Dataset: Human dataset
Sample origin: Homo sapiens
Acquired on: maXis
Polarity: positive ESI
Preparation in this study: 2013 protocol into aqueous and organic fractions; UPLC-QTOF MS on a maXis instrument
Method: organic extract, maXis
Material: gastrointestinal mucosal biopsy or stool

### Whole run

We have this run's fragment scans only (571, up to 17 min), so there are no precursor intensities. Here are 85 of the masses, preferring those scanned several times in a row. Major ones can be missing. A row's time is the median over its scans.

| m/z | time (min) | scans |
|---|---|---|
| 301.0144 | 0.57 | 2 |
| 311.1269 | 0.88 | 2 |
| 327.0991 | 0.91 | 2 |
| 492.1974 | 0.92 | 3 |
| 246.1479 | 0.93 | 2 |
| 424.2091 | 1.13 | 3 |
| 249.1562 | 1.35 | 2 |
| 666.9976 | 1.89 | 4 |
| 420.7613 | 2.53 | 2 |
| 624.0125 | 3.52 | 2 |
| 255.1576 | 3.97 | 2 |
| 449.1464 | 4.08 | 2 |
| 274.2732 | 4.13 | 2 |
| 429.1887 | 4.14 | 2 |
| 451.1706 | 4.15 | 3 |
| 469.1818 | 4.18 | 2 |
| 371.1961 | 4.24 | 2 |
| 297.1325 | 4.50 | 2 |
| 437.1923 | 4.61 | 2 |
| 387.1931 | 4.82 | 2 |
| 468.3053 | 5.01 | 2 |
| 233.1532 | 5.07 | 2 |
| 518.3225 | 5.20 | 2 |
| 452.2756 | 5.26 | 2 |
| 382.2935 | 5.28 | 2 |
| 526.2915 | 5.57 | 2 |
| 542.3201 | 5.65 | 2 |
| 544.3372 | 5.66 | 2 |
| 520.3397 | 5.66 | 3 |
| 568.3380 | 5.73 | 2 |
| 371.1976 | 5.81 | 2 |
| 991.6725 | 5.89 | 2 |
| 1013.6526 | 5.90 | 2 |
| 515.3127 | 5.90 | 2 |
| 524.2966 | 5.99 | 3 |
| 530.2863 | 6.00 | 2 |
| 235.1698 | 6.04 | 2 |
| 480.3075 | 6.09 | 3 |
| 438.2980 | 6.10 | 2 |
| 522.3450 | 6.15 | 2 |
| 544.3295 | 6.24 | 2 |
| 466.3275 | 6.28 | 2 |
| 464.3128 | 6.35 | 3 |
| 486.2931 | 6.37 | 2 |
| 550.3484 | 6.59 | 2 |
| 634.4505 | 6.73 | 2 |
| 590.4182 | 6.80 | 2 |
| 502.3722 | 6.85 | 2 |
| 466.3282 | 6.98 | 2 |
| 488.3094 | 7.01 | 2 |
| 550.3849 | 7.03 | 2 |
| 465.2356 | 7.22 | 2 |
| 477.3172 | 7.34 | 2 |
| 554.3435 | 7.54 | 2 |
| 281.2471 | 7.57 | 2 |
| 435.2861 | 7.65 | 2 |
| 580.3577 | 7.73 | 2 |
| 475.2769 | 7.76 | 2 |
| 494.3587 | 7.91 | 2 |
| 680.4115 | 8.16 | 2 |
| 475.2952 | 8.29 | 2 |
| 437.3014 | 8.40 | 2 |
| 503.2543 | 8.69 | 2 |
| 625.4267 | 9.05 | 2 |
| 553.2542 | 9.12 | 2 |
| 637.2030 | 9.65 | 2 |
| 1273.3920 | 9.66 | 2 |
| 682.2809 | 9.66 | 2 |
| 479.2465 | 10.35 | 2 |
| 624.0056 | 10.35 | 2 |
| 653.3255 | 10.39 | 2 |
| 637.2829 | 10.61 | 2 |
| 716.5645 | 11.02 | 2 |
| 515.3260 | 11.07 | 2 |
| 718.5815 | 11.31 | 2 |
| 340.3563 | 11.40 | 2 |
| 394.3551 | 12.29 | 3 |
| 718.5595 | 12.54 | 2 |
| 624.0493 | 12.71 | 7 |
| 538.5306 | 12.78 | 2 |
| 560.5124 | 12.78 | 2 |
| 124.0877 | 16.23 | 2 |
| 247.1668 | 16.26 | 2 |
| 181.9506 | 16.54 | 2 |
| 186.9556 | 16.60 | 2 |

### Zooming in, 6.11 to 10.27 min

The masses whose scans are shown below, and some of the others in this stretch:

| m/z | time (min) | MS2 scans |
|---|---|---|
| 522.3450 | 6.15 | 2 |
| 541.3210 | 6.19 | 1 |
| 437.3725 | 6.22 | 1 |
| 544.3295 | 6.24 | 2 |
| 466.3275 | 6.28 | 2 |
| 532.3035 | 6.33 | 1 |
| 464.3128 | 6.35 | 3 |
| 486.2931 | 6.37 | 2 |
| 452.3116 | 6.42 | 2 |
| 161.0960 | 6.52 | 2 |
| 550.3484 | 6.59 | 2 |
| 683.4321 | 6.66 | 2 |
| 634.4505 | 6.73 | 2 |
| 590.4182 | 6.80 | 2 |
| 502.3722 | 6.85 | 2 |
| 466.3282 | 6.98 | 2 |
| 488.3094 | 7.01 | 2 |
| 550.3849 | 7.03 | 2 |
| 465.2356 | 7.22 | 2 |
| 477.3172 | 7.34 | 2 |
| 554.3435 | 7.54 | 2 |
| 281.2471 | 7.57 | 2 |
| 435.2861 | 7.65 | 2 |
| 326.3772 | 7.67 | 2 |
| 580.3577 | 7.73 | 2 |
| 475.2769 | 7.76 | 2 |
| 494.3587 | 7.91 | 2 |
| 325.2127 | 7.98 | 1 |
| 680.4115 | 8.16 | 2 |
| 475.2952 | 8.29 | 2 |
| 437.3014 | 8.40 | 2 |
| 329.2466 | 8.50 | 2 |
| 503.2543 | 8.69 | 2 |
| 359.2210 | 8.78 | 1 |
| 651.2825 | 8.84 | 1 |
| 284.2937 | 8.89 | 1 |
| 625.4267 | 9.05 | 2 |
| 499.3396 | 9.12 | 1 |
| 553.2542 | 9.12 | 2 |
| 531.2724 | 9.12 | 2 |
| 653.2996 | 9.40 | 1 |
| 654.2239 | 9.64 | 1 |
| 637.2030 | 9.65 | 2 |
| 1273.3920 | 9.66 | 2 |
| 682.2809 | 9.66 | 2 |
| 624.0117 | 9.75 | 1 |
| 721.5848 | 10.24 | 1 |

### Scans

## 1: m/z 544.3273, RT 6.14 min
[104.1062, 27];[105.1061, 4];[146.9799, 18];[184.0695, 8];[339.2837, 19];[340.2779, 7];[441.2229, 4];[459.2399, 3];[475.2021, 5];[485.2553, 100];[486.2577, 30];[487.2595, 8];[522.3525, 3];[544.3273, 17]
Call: Precursor loses C3H9N to 485.2553. Small ions: 104.1062 C5H14NO+. Formula: undetermined. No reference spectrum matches.

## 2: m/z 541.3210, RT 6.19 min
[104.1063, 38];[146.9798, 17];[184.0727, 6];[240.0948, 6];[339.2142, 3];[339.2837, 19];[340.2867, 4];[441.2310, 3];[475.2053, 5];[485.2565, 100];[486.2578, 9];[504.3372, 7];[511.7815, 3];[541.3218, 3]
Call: Precursor loses C4H8 to 485.2565. Small ions: 104.1063 C5H14NO+. Formula: undetermined. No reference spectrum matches.

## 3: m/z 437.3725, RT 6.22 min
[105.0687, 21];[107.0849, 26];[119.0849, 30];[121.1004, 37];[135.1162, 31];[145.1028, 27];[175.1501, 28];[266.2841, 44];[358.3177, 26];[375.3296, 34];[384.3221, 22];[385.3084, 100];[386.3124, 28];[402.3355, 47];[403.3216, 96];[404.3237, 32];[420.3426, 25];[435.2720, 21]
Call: Precursor loses H2O + NH3 to 402.3355. Tentative formulas, best first: C26H49N2O3+ 0.70. Top candidate: [M+H]+ of C26H48N2O3. Under C26H49N2O3+: assigned ions: 420.3426 C26H46NO3+, 402.3355 C26H44NO2+, 384.3221 C26H42NO+, 266.2841 C18H36N+, 135.1162 C10H15+, 121.1004 C9H13+, 119.0849 C9H11+, 107.0849 C8H11+, 105.0687 C8H9+. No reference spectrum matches.

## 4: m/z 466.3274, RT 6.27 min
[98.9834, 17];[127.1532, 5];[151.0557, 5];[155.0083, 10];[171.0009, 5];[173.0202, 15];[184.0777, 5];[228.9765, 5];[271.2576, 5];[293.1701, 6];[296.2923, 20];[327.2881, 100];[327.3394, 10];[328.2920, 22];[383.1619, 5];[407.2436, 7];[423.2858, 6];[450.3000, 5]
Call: Likely formula C23H48NO6P ([M+H]+, ion C23H49NO6P+). (p = 0.92).
Peak formulas, by exact mass:
- 450.3000 C22H45NO6P+ loss of CH4
- 423.2858 C21H44O6P+ loss of C2H5N
- 327.2881 C20H39O3+ loss of C3H10NO3P
- 296.2923 C19H38NO+ loss of C4H11O5P
- 173.0202 C3H10O6P+
- 98.9834 H4O4P+

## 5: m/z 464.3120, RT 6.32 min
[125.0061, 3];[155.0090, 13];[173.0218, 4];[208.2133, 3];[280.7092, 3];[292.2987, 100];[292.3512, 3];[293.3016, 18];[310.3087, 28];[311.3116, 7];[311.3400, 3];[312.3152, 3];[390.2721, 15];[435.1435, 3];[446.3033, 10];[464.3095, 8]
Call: A weak lead: LPE O-18:2, C23H46NO6P, [M+H]+. A better scan would help confirm this. (p = 0.69).
Peak formulas, by exact mass:
- 464.3095 C23H47NO6P+ precursor
- 446.3033 C23H45NO5P+ loss of H2O
- 310.3087 C20H40NO+ loss of C3H7O5P
- 292.2987 C20H38N+ loss of C3H9O6P
- 155.0090 C3H8O5P+

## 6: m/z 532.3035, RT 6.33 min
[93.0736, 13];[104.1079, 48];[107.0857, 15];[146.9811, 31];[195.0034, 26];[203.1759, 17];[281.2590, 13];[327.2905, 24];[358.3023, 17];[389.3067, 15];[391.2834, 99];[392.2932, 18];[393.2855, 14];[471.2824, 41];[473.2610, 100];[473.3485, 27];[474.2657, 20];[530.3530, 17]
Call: Tentative composition C26H47NO8P+.
Peak formulas, by exact mass:
- 473.2610 C24H42O7P+ loss of C2H5NO
- 392.2932 C20H43NO4P+ loss of C6H4O4
- 391.2834 C24H39O4+ loss of C2H8NO4P
- 389.3067 C25H41O3+ loss of CH6NO5P
- 195.0034 C5H8O6P+
- 107.0857 C8H11+
- 104.1079 C5H14NO+

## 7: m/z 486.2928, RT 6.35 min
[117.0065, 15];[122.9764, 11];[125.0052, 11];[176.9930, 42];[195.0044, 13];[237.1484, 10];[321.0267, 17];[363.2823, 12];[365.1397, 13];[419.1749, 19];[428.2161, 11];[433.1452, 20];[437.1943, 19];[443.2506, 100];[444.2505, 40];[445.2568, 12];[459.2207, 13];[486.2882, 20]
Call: Appears at about the same time as scan 5, and the two masses fit one molecule, C23H46NO6P, as [M+H]+ there and [M+Na]+ here. A weak lead: LPE O-18:2, C23H46NO6P, [M+Na]+. A better scan would help confirm this. (p = 0.54).
Peak formulas, by exact mass:
- 444.2505 C20H40NNaO6P+ loss of C3H6
- 443.2506 C21H41NaO6P+ loss of C2H5N
- 428.2161 C19H36NNaO6P+ loss of C4H10
- 237.1484 C14H21O3+

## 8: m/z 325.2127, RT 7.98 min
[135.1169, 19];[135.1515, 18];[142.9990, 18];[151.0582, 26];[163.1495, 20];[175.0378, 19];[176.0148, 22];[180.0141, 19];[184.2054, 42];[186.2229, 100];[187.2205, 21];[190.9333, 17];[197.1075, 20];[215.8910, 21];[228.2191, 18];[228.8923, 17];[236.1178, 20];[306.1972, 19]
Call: Ion formula C20H30NaO2+; adduct and structure open. This ion alone may not settle the call. Much of the strong signal is not assigned to this ion.

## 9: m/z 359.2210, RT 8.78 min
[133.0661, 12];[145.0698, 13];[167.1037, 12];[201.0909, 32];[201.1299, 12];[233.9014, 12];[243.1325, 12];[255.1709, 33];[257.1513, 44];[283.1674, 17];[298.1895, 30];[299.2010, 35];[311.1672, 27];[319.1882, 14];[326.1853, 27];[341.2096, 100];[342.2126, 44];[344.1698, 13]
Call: Likely formula C22H30O4 ([M+H]+, ion C22H31O4+). (p = 0.75).
Ranked candidates for C22H30O4 [M+H]+:
- delta(9)-Tetrahydrocannabinolic acid, CCCCCc1cc2c(c(O)c1C(=O)O)C1C=C(C)CCC1C(C)(C)O2, p=11%
- Canrenoic acid, CC12CCC(=O)C=C1C=CC1C2CCC2(C)C1CCC2(O)CCC(=O)O, p=9%
- CCCCCc1cc2c(c(O)c1C(=O)O)C1CC(C)CCC13CC3(C)O2, p=9%
- CCCCCc1cc2c3c(c1C(=O)O)OC1(C)CCC(C3C1)C(C)(C)O2, p=6%
- not listed, p=65%
Peak formulas, by exact mass:
- 341.2096 C22H29O3+ loss of H2O
- 319.1882 C19H27O4+ loss of C3H4
- 299.2010 C20H27O2+ loss of C2H4O2
- 283.1674 C19H23O2+ loss of C3H8O2
- 257.1513 C17H21O2+ loss of C5H10O2
- 201.0909 C13H13O2+ loss of C9H18O2

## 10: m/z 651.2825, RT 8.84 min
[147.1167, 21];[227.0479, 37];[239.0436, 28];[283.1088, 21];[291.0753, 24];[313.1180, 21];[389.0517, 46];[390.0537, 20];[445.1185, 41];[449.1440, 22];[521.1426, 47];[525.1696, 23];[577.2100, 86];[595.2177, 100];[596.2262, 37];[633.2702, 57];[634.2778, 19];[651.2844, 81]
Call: Precursor loses H2O to 633.2702, C4H8 to 595.2177. Small ions: 147.1167 C11H15+. Formula: undetermined. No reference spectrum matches.

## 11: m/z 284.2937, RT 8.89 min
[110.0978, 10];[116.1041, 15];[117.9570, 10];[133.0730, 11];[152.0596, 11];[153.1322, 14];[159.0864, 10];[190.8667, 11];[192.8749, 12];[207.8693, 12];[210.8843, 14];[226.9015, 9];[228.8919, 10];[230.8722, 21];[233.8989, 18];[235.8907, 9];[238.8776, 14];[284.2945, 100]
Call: Tentative composition C18H38NO+. Much of the strong signal is not assigned to this ion.

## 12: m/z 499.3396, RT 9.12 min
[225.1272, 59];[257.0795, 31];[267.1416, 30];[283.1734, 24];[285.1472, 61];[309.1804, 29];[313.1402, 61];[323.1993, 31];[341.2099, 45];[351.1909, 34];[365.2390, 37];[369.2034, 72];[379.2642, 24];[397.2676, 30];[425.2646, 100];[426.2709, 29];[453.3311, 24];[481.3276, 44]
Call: Tentative composition C31H47O5+. (p = 0.88).
Peak formulas, by exact mass:
- 481.3276 C31H45O4+ loss of H2O
- 425.2646 C27H37O4+ loss of C4H10O
- 379.2642 C26H35O2+ loss of C5H12O3
- 369.2034 C23H29O4+ loss of C8H18O
- 341.2099 C22H29O3+ loss of C9H18O2
- 323.1993 C22H27O2+ loss of C9H20O3
- 313.1402 C19H21O4+ loss of C12H26O
- 285.1472 C18H21O3+
- 257.0795 C15H13O4+
- 225.1272 C16H17O+

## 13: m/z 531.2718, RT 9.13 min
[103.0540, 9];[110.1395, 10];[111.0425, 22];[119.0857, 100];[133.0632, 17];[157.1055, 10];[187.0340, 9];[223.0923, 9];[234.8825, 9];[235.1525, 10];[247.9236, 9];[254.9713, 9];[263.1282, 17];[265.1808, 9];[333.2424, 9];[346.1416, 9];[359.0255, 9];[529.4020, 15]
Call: Small ions: 119.0857 C9H11+, 103.0540 C8H7+. Formula: undetermined. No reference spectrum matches.

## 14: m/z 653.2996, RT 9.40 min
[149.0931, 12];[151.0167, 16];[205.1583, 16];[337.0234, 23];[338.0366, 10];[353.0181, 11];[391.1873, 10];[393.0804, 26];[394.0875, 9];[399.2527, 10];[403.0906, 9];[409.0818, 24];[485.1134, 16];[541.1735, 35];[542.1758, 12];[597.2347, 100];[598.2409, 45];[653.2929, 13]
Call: Precursor loses C4H8 to 597.2347. Tentative formulas, best first: C40H42N2NaO5+ 0.19. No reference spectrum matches.

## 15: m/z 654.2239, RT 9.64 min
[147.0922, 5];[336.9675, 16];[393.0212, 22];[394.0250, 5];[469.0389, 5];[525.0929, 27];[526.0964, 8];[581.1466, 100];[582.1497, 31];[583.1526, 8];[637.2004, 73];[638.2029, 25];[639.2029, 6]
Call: Precursor loses NH3 to 637.2004. Tentative formulas, best first: C32H36N3O12+ 0.17. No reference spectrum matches.

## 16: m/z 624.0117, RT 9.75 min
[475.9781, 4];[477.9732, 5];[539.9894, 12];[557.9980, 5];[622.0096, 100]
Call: Reads as inorganic or metal-containing ion. (p = 0.80)

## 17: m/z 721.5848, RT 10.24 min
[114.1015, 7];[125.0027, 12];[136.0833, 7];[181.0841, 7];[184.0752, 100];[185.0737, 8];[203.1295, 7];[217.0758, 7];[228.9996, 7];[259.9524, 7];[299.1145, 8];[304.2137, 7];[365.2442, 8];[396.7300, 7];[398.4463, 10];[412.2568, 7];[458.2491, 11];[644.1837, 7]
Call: Probably PC O-31:1, C39H78NO7P, as [M+NH4]+. (p = 0.76).
Peak formulas, by exact mass:
- 184.0752 C12H10NO+
- 181.0841 C10H13O3+

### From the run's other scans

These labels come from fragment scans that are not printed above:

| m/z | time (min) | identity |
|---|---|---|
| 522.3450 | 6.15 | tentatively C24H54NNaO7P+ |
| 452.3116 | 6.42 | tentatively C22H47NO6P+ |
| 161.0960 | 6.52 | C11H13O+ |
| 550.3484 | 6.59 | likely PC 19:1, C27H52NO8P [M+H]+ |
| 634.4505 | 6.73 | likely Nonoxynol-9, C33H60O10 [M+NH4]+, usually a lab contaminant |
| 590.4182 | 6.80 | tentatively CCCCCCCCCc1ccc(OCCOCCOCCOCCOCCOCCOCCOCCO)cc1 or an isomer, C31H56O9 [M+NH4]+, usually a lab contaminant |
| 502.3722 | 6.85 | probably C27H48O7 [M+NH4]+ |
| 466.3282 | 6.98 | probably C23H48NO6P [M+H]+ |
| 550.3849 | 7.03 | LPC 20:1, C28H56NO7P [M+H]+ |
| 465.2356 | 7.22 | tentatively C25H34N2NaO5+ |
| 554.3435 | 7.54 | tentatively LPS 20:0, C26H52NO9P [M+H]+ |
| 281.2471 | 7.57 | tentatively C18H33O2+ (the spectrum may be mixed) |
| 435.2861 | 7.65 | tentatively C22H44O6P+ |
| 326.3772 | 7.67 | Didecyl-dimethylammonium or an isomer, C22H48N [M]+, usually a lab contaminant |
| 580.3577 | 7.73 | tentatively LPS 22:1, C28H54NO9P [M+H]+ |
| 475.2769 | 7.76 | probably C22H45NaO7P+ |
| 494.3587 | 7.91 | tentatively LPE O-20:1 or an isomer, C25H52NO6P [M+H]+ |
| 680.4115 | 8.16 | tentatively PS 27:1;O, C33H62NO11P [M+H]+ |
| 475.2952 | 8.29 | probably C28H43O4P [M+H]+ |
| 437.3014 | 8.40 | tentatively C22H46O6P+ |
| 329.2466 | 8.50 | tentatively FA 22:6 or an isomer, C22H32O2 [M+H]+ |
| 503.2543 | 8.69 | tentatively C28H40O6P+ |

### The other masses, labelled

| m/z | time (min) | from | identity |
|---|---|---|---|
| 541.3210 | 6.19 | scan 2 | no label |
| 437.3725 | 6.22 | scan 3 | no label |
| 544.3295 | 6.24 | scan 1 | no label |
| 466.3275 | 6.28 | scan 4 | probably C23H48NO6P [M+H]+ |
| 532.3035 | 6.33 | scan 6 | tentatively C26H47NO8P+ |
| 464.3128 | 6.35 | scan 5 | tentatively LPE O-18:2, C23H46NO6P [M+H]+ |
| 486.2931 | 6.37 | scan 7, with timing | probably [M+Na]+ of the molecule that gives 464.3128 (tentatively LPE O-18:2) |
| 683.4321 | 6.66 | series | probably a PEG-type polymer or detergent, one of a series 44.026 Da apart in neutral mass |
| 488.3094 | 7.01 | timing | probably [M+Na]+ of the molecule that gives 466.3282 (C23H48NO6P) |
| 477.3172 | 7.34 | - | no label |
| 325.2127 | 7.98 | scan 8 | probably C20H30NaO2+ (the spectrum may be mixed) |
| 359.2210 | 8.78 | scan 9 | probably C22H30O4 [M+H]+ |
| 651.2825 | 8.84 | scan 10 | no label |
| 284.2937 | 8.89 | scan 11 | tentatively C18H38NO+ (the spectrum may be mixed) |
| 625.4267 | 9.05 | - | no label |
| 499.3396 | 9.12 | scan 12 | tentatively C31H47O5+ |
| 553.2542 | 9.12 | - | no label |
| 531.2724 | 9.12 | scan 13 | no label |
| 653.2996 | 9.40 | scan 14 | no label |
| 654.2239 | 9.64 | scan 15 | no label |
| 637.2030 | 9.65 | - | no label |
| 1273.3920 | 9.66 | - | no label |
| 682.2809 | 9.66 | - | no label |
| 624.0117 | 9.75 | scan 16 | probably an inorganic or metal-containing ion |
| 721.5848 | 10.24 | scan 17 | likely PC O-31:1, C39H78NO7P [M+NH4]+ |

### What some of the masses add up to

- At 6.35 min, 2 masses probably come from one molecule, tentatively LPE O-18:2 (C23H46NO6P): 464.3128 [M+H]+ and 486.2931 [M+Na]+.
- At 6.98 min, 2 masses probably come from one molecule, C23H48NO6P: 466.3282 [M+H]+ and 488.3094 [M+Na]+.